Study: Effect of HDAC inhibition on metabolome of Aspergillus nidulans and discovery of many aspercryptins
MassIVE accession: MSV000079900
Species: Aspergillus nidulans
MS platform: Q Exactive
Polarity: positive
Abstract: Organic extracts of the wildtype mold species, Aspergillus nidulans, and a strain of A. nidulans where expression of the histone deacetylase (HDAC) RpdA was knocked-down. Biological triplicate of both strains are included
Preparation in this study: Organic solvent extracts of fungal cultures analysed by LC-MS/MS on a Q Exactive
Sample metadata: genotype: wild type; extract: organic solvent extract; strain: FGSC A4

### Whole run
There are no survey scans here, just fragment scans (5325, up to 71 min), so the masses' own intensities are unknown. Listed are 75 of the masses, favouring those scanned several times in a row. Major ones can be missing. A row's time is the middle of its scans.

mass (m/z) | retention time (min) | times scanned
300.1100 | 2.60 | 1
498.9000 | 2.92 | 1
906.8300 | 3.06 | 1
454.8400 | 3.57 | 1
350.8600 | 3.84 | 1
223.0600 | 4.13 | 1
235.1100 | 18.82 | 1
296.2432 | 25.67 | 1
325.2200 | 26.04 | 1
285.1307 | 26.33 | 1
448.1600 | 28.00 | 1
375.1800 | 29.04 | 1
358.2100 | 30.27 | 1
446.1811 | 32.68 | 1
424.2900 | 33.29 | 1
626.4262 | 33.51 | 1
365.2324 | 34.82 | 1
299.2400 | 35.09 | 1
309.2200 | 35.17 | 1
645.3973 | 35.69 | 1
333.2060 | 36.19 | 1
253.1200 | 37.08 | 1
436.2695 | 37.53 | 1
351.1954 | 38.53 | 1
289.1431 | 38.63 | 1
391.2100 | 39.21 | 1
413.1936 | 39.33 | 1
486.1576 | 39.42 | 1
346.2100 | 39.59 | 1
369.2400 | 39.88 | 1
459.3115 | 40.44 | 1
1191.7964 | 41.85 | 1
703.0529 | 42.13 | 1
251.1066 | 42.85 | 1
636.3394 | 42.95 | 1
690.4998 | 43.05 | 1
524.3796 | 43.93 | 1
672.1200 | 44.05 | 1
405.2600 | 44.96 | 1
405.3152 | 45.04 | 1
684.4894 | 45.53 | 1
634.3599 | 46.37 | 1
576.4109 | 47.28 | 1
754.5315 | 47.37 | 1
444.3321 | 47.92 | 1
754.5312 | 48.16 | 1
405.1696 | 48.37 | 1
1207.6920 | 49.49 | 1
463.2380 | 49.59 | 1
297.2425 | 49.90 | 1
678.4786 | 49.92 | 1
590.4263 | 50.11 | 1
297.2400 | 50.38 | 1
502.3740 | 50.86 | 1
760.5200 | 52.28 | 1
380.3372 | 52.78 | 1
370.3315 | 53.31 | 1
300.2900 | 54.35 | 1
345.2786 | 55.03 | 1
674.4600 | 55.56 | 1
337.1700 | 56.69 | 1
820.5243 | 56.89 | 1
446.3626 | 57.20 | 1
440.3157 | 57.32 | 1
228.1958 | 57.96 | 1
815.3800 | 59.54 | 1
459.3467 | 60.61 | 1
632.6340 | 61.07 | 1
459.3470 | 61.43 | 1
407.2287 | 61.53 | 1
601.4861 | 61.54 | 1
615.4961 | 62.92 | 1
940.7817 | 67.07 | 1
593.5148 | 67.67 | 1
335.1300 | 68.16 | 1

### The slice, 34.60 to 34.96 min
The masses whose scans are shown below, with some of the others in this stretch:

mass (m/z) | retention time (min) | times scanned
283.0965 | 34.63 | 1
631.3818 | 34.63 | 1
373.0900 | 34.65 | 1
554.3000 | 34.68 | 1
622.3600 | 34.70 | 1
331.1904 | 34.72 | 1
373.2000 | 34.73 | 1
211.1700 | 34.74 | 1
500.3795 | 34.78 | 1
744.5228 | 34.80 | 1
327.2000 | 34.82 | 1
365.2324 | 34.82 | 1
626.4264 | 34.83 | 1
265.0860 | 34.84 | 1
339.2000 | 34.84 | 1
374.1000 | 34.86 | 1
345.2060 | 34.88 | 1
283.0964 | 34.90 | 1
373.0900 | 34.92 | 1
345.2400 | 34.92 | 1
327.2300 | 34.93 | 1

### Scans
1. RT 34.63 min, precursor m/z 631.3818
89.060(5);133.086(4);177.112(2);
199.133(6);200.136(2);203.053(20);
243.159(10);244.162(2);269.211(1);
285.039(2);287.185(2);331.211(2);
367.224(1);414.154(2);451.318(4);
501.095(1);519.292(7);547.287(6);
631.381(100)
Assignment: Ion C34H56NaO9+, likely [M+Na]+ of C34H56O9; structure open. Likely class: Steroids and steroid derivatives.
Peak assignments: 631.381: C34H56NaO9+ (precursor); 519.292: C27H44NaO8+; 367.224: C22H32NaO3+; 243.159: C13H23O4+; 203.053: C6H12NaO6+; 199.133: C11H19O3+

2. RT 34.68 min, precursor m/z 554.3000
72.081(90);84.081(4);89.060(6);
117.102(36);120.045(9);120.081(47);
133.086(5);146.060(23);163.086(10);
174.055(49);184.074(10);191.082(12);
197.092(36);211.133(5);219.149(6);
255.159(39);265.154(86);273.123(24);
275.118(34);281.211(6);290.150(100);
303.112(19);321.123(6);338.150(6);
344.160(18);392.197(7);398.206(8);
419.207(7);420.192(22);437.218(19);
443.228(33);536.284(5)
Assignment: By mass alone: 133.086 C6H13O3+, 120.081 C8H10N+, 117.102 C5H13N2O+, 89.060 C4H9O2+, 72.081 C4H10N+. Commonly read as 120.081 (phenylalanine immonium), though other structures fit. Formula: undetermined. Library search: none.

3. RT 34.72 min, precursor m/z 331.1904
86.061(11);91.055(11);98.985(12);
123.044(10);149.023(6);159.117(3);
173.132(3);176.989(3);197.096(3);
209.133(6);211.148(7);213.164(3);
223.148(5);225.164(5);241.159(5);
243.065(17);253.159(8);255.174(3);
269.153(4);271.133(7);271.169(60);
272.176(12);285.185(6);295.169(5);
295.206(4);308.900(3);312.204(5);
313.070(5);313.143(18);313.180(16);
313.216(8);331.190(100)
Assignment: Ion formula C20H27O4+; adduct and structure open.
Peak assignments: 331.190: C20H27O4+ (precursor); 313.180: C20H25O3+ loss of H2O; 295.169: C20H23O2+ loss of 2 H2O; 285.185: C19H25O2+ loss of CH2O2; 271.169: C18H23O2+ loss of C2H4O2; 271.133: C17H19O3+ loss of C3H8O; 269.153: C18H21O2+ loss of C2H6O2; 255.174: C18H23O+ loss of C2H4O3; 253.159: C18H21O+ loss of C2H6O3; 241.159: C17H21O+ loss of C3H6O3; 225.164: C17H21+; 223.148: C17H19+; 213.164: C16H21+; 211.148: C16H19+; 209.133: C16H17+; 197.096: C14H13O+; 173.132: C13H17+; 159.117: C12H15+; 149.023: C8H5O3+; 123.044: C7H7O2+; 91.055: C7H7+

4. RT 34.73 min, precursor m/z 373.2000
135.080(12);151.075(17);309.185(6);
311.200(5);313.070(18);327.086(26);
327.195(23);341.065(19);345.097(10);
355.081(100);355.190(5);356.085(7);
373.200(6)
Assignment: Neutral losses: CH2O2 to 327.195. By mass alone: 135.080 C9H11O+. Formula: undetermined. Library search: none.

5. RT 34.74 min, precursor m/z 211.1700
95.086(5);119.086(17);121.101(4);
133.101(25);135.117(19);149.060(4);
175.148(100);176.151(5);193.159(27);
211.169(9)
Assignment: Ion C13H23O2+, likely [M+H]+ of C13H22O2; structure open.
Peak assignments: 211.169: C13H23O2+ (precursor); 193.159: C13H21O+ loss of H2O; 175.148: C13H19+ loss of 2 H2O; 135.117: C10H15+ loss of C3H8O2; 133.101: C10H13+; 121.101: C9H13+ loss of C4H10O2; 95.086: C7H11+

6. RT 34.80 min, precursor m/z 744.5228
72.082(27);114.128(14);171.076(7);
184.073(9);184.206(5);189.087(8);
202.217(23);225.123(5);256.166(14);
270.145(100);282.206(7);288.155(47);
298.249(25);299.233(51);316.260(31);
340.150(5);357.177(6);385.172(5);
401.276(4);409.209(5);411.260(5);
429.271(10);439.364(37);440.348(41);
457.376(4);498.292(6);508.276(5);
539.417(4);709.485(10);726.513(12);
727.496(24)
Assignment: Ion C36H70N7O9+, likely [M+H]+ of C36H69N7O9; structure open.
Peak assignments: 727.496: C36H67N6O9+ loss of NH3; 726.513: C36H68N7O8+ loss of H2O; 508.276: C19H38N7O9+; 498.292: C23H40N5O7+; 457.376: C24H49N4O4+; 409.209: C19H29N4O6+; 316.260: C16H34N3O3+; 299.233: C16H31N2O3+; 298.249: C16H32N3O2+; 288.155: C12H22N3O5+; 282.206: C16H28NO3+; 270.145: C12H20N3O4+; 256.166: C12H22N3O3+; 225.123: C11H17N2O3+; 202.217: C12H28NO+; 189.087: C7H13N2O4+; 184.206: C12H26N+; 171.076: C7H11N2O3+; 114.128: C7H16N+; 72.082: C4H10N+

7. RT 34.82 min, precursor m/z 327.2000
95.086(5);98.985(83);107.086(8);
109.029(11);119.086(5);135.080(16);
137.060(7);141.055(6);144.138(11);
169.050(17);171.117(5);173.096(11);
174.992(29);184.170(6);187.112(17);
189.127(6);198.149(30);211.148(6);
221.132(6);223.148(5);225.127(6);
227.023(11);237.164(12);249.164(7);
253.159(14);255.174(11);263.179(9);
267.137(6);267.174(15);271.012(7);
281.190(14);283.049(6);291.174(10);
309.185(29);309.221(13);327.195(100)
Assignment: By mass alone: 141.055 C7H9O3+, 135.080 C9H11O+, 119.086 C9H11+, 109.029 C6H5O2+, 107.086 C8H11+, 95.086 C7H11+. Formula: undetermined. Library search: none.

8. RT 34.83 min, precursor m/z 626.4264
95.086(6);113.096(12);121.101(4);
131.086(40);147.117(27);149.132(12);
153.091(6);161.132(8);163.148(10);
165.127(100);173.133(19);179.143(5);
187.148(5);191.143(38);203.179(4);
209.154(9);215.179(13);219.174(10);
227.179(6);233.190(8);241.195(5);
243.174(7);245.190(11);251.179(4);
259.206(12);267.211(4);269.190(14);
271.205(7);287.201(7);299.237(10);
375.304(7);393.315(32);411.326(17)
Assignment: Ion C34H60NO9+, likely [M+NH4]+ of C34H56O9; structure open.
Peak assignments: 299.237: C21H31O+; 287.201: C19H27O2+; 271.205: C19H27O+; 269.190: C19H25O+; 267.211: C20H27+; 259.206: C18H27O+; 251.179: C19H23+; 245.190: C17H25O+; 243.174: C17H23O+; 241.195: C18H25+; 233.190: C16H25O+; 227.179: C17H23+; 219.174: C15H23O+; 215.179: C16H23+; 209.154: C13H21O2+; 203.179: C15H23+; 191.143: C13H19O+; 187.148: C14H19+; 179.143: C12H19O+; 173.133: C13H17+; 165.127: C11H17O+; 163.148: C12H19+; 161.132: C12H17+; 153.091: C9H13O2+; 149.132: C11H17+; 147.117: C11H15+; 131.086: C10H11+; 121.101: C9H13+; 113.096: C7H13O+; 95.086: C7H11+

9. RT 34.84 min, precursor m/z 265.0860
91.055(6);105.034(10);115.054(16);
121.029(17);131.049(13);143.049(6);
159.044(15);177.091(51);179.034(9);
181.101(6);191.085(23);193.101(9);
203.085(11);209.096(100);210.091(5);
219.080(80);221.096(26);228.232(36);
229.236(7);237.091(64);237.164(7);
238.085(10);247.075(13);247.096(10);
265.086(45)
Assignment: Ion formula C17H13O3+; adduct and structure open.
Peak assignments: 265.086: C17H13O3+ (precursor); 247.075: C17H11O2+ loss of H2O; 237.091: C16H13O2+ loss of CO; 221.096: C16H13O+ loss of CO2; 219.080: C16H11O+ loss of CH2O2; 209.096: C15H13O+ loss of C2O2; 203.085: C16H11+ loss of CH2O3; 193.101: C15H13+ loss of C2O3; 191.085: C15H11+ loss of C2H2O3; 181.101: C14H13+ loss of C3O3; 159.044: C10H7O2+; 143.049: C10H7O+; 131.049: C9H7O+; 121.029: C7H5O2+; 115.054: C9H7+; 105.034: C7H5O+; 91.055: C7H7+

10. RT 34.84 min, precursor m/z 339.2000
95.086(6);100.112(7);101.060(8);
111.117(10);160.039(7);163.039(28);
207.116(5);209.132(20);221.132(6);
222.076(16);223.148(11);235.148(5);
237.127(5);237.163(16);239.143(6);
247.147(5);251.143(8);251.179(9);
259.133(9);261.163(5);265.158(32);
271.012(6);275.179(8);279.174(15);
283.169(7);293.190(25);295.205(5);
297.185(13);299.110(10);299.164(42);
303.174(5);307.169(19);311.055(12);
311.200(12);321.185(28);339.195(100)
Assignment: By mass alone: 111.117 C8H15+, 101.060 C5H9O2+, 100.112 C6H14N+, 95.086 C7H11+. Formula: undetermined. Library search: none.

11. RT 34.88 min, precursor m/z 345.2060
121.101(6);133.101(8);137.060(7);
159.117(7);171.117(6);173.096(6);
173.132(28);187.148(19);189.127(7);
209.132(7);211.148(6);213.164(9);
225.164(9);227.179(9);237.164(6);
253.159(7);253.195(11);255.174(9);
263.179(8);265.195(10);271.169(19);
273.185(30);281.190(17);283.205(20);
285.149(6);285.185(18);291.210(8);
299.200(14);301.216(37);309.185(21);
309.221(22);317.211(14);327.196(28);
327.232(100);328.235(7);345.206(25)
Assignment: Ion formula C21H29O4+; adduct and structure open.
Peak assignments: 345.206: C21H29O4+ (precursor); 327.196: C21H27O3+ loss of H2O; 317.211: C20H29O3+ loss of CO; 309.185: C21H25O2+ loss of 2 H2O; 301.216: C20H29O2+ loss of CO2; 299.200: C20H27O2+ loss of CH2O2; 285.185: C19H25O2+ loss of C2H4O2; 285.149: C18H21O3+ loss of C3H8O; 283.205: C20H27O+ loss of CH2O3; 281.190: C20H25O+ loss of CH2O2 + H2O; 271.169: C18H23O2+ loss of C3H6O2; 265.195: C20H25+ loss of CH4O4; 263.179: C20H23+; 255.174: C18H23O+ loss of C3H6O3; 253.195: C19H25+ loss of C2H4O4; 253.159: C18H21O+ loss of C3H8O3; 237.164: C18H21+; 227.179: C17H23+; 225.164: C17H21+; 213.164: C16H21+; 211.148: C16H19+; 209.132: C16H17+; 189.127: C13H17O+; 187.148: C14H19+; 173.132: C13H17+; 173.096: C12H13O+; 171.117: C13H15+; 159.117: C12H15+; 137.060: C8H9O2+; 133.101: C10H13+; 121.101: C9H13+

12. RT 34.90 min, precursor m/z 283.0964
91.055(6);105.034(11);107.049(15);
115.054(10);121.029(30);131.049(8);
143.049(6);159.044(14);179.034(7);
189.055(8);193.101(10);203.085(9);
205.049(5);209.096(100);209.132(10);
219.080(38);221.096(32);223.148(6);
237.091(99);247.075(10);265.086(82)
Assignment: Ion C17H15O4+, likely [M+H]+ of C17H14O4; structure open.
Candidates for C17H14O4 [M+H]+, with the chance of each: 9-hydroxymicroperfuranone, O=C1OC(O)C(Cc2ccccc2)=C1c1ccc(O)cc1 (0.09); O=C1OC(c2ccc(O)cc2)C(O)=C1Cc1ccccc1 (0.04); none of these (0.87)
Peak assignments: 247.075: C17H11O2+ loss of 2 H2O; 237.091: C16H13O2+ loss of CH2O2; 221.096: C16H13O+ loss of CH2O3; 219.080: C16H11O+ loss of CH2O2 + H2O; 209.096: C15H13O+ loss of C2H2O3; 205.049: C11H9O4+ loss of C6H6; 203.085: C16H11+ loss of CH4O4; 193.101: C15H13+ loss of C2H2O4; 189.055: C11H9O3+ loss of C6H6O; 179.034: C9H7O4+; 159.044: C10H7O2+; 143.049: C10H7O+; 131.049: C9H7O+; 121.029: C7H5O2+; 115.054: C9H7+; 107.049: C7H7O+; 105.034: C7H5O+; 91.055: C7H7+

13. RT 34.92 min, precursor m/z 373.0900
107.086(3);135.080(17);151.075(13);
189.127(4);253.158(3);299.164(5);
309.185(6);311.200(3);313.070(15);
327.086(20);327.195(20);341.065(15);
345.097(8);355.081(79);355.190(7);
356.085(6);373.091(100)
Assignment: Neutral losses: H2O to 355.081, CH4O to 341.065, CH2O2 to 327.086, C2H4O2 to 313.070. By mass alone: 135.080 C9H11O+. Candidate ion formulas, none certain: C17H18NaO8+, score 0.48; C13H22ClO10+, score 0.12; C20H18FO4S+, score 0.11. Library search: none.

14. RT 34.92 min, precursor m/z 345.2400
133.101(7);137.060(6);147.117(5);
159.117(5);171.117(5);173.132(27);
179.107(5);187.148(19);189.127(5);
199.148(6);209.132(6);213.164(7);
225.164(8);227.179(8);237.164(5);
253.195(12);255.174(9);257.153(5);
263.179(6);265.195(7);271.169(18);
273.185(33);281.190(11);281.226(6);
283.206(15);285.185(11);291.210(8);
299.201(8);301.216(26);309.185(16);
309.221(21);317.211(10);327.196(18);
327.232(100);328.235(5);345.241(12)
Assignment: By mass alone: 133.101 C10H13+. Candidate ion formulas, none certain: C20H34NaO3+, score 0.34. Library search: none.

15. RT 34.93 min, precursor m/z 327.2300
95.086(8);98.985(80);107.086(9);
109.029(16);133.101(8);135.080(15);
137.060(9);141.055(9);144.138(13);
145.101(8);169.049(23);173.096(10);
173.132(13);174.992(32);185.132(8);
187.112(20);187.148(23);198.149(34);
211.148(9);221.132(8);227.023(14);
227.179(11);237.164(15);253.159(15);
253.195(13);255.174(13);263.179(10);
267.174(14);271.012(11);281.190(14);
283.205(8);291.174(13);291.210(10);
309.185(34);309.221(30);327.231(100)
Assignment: Neutral losses: H2O to 309.221, 2 H2O to 291.210, C2H6O to 281.190. By mass alone: 173.132 C13H17+, 145.101 C11H13+, 135.080 C9H11O+, 133.101 C10H13+, 109.029 C6H5O2+, 107.086 C8H11+, 95.086 C7H11+. Formula: undetermined. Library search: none.

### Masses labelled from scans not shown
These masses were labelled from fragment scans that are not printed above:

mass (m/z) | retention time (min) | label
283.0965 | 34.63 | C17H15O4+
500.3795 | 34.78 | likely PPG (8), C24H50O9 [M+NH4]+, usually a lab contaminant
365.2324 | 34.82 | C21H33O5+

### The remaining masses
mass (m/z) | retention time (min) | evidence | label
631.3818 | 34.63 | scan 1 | probably C34H56O9 [M+Na]+
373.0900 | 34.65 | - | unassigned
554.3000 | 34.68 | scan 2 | unassigned
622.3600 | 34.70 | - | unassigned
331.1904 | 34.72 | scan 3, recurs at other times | C20H27O4+ (perhaps background, or a peak's tail)
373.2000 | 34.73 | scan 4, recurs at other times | unassigned (perhaps background, or a peak's tail)
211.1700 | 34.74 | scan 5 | probably C13H22O2 [M+H]+
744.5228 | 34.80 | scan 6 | probably C36H69N7O9 [M+H]+
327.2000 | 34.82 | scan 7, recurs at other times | unassigned (perhaps background, or a peak's tail)
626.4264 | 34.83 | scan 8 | probably C34H56O9 [M+NH4]+
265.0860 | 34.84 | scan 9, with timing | probably [M+H-H2O]+ of the molecule that gives 283.0964 (C17H14O4)
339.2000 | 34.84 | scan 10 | unassigned
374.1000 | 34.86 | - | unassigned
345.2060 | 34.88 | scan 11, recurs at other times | C21H29O4+ (perhaps background, or a peak's tail)
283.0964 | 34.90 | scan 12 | probably C17H14O4 [M+H]+
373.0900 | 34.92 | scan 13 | unassigned
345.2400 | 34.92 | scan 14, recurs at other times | unassigned (perhaps background, or a peak's tail)
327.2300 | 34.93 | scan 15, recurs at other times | unassigned (perhaps background, or a peak's tail)

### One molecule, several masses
- At 34.90 min, 2 masses probably come from one molecule, C17H14O4: 283.0964 [M+H]+ and 265.0860 [M+H-H2O]+.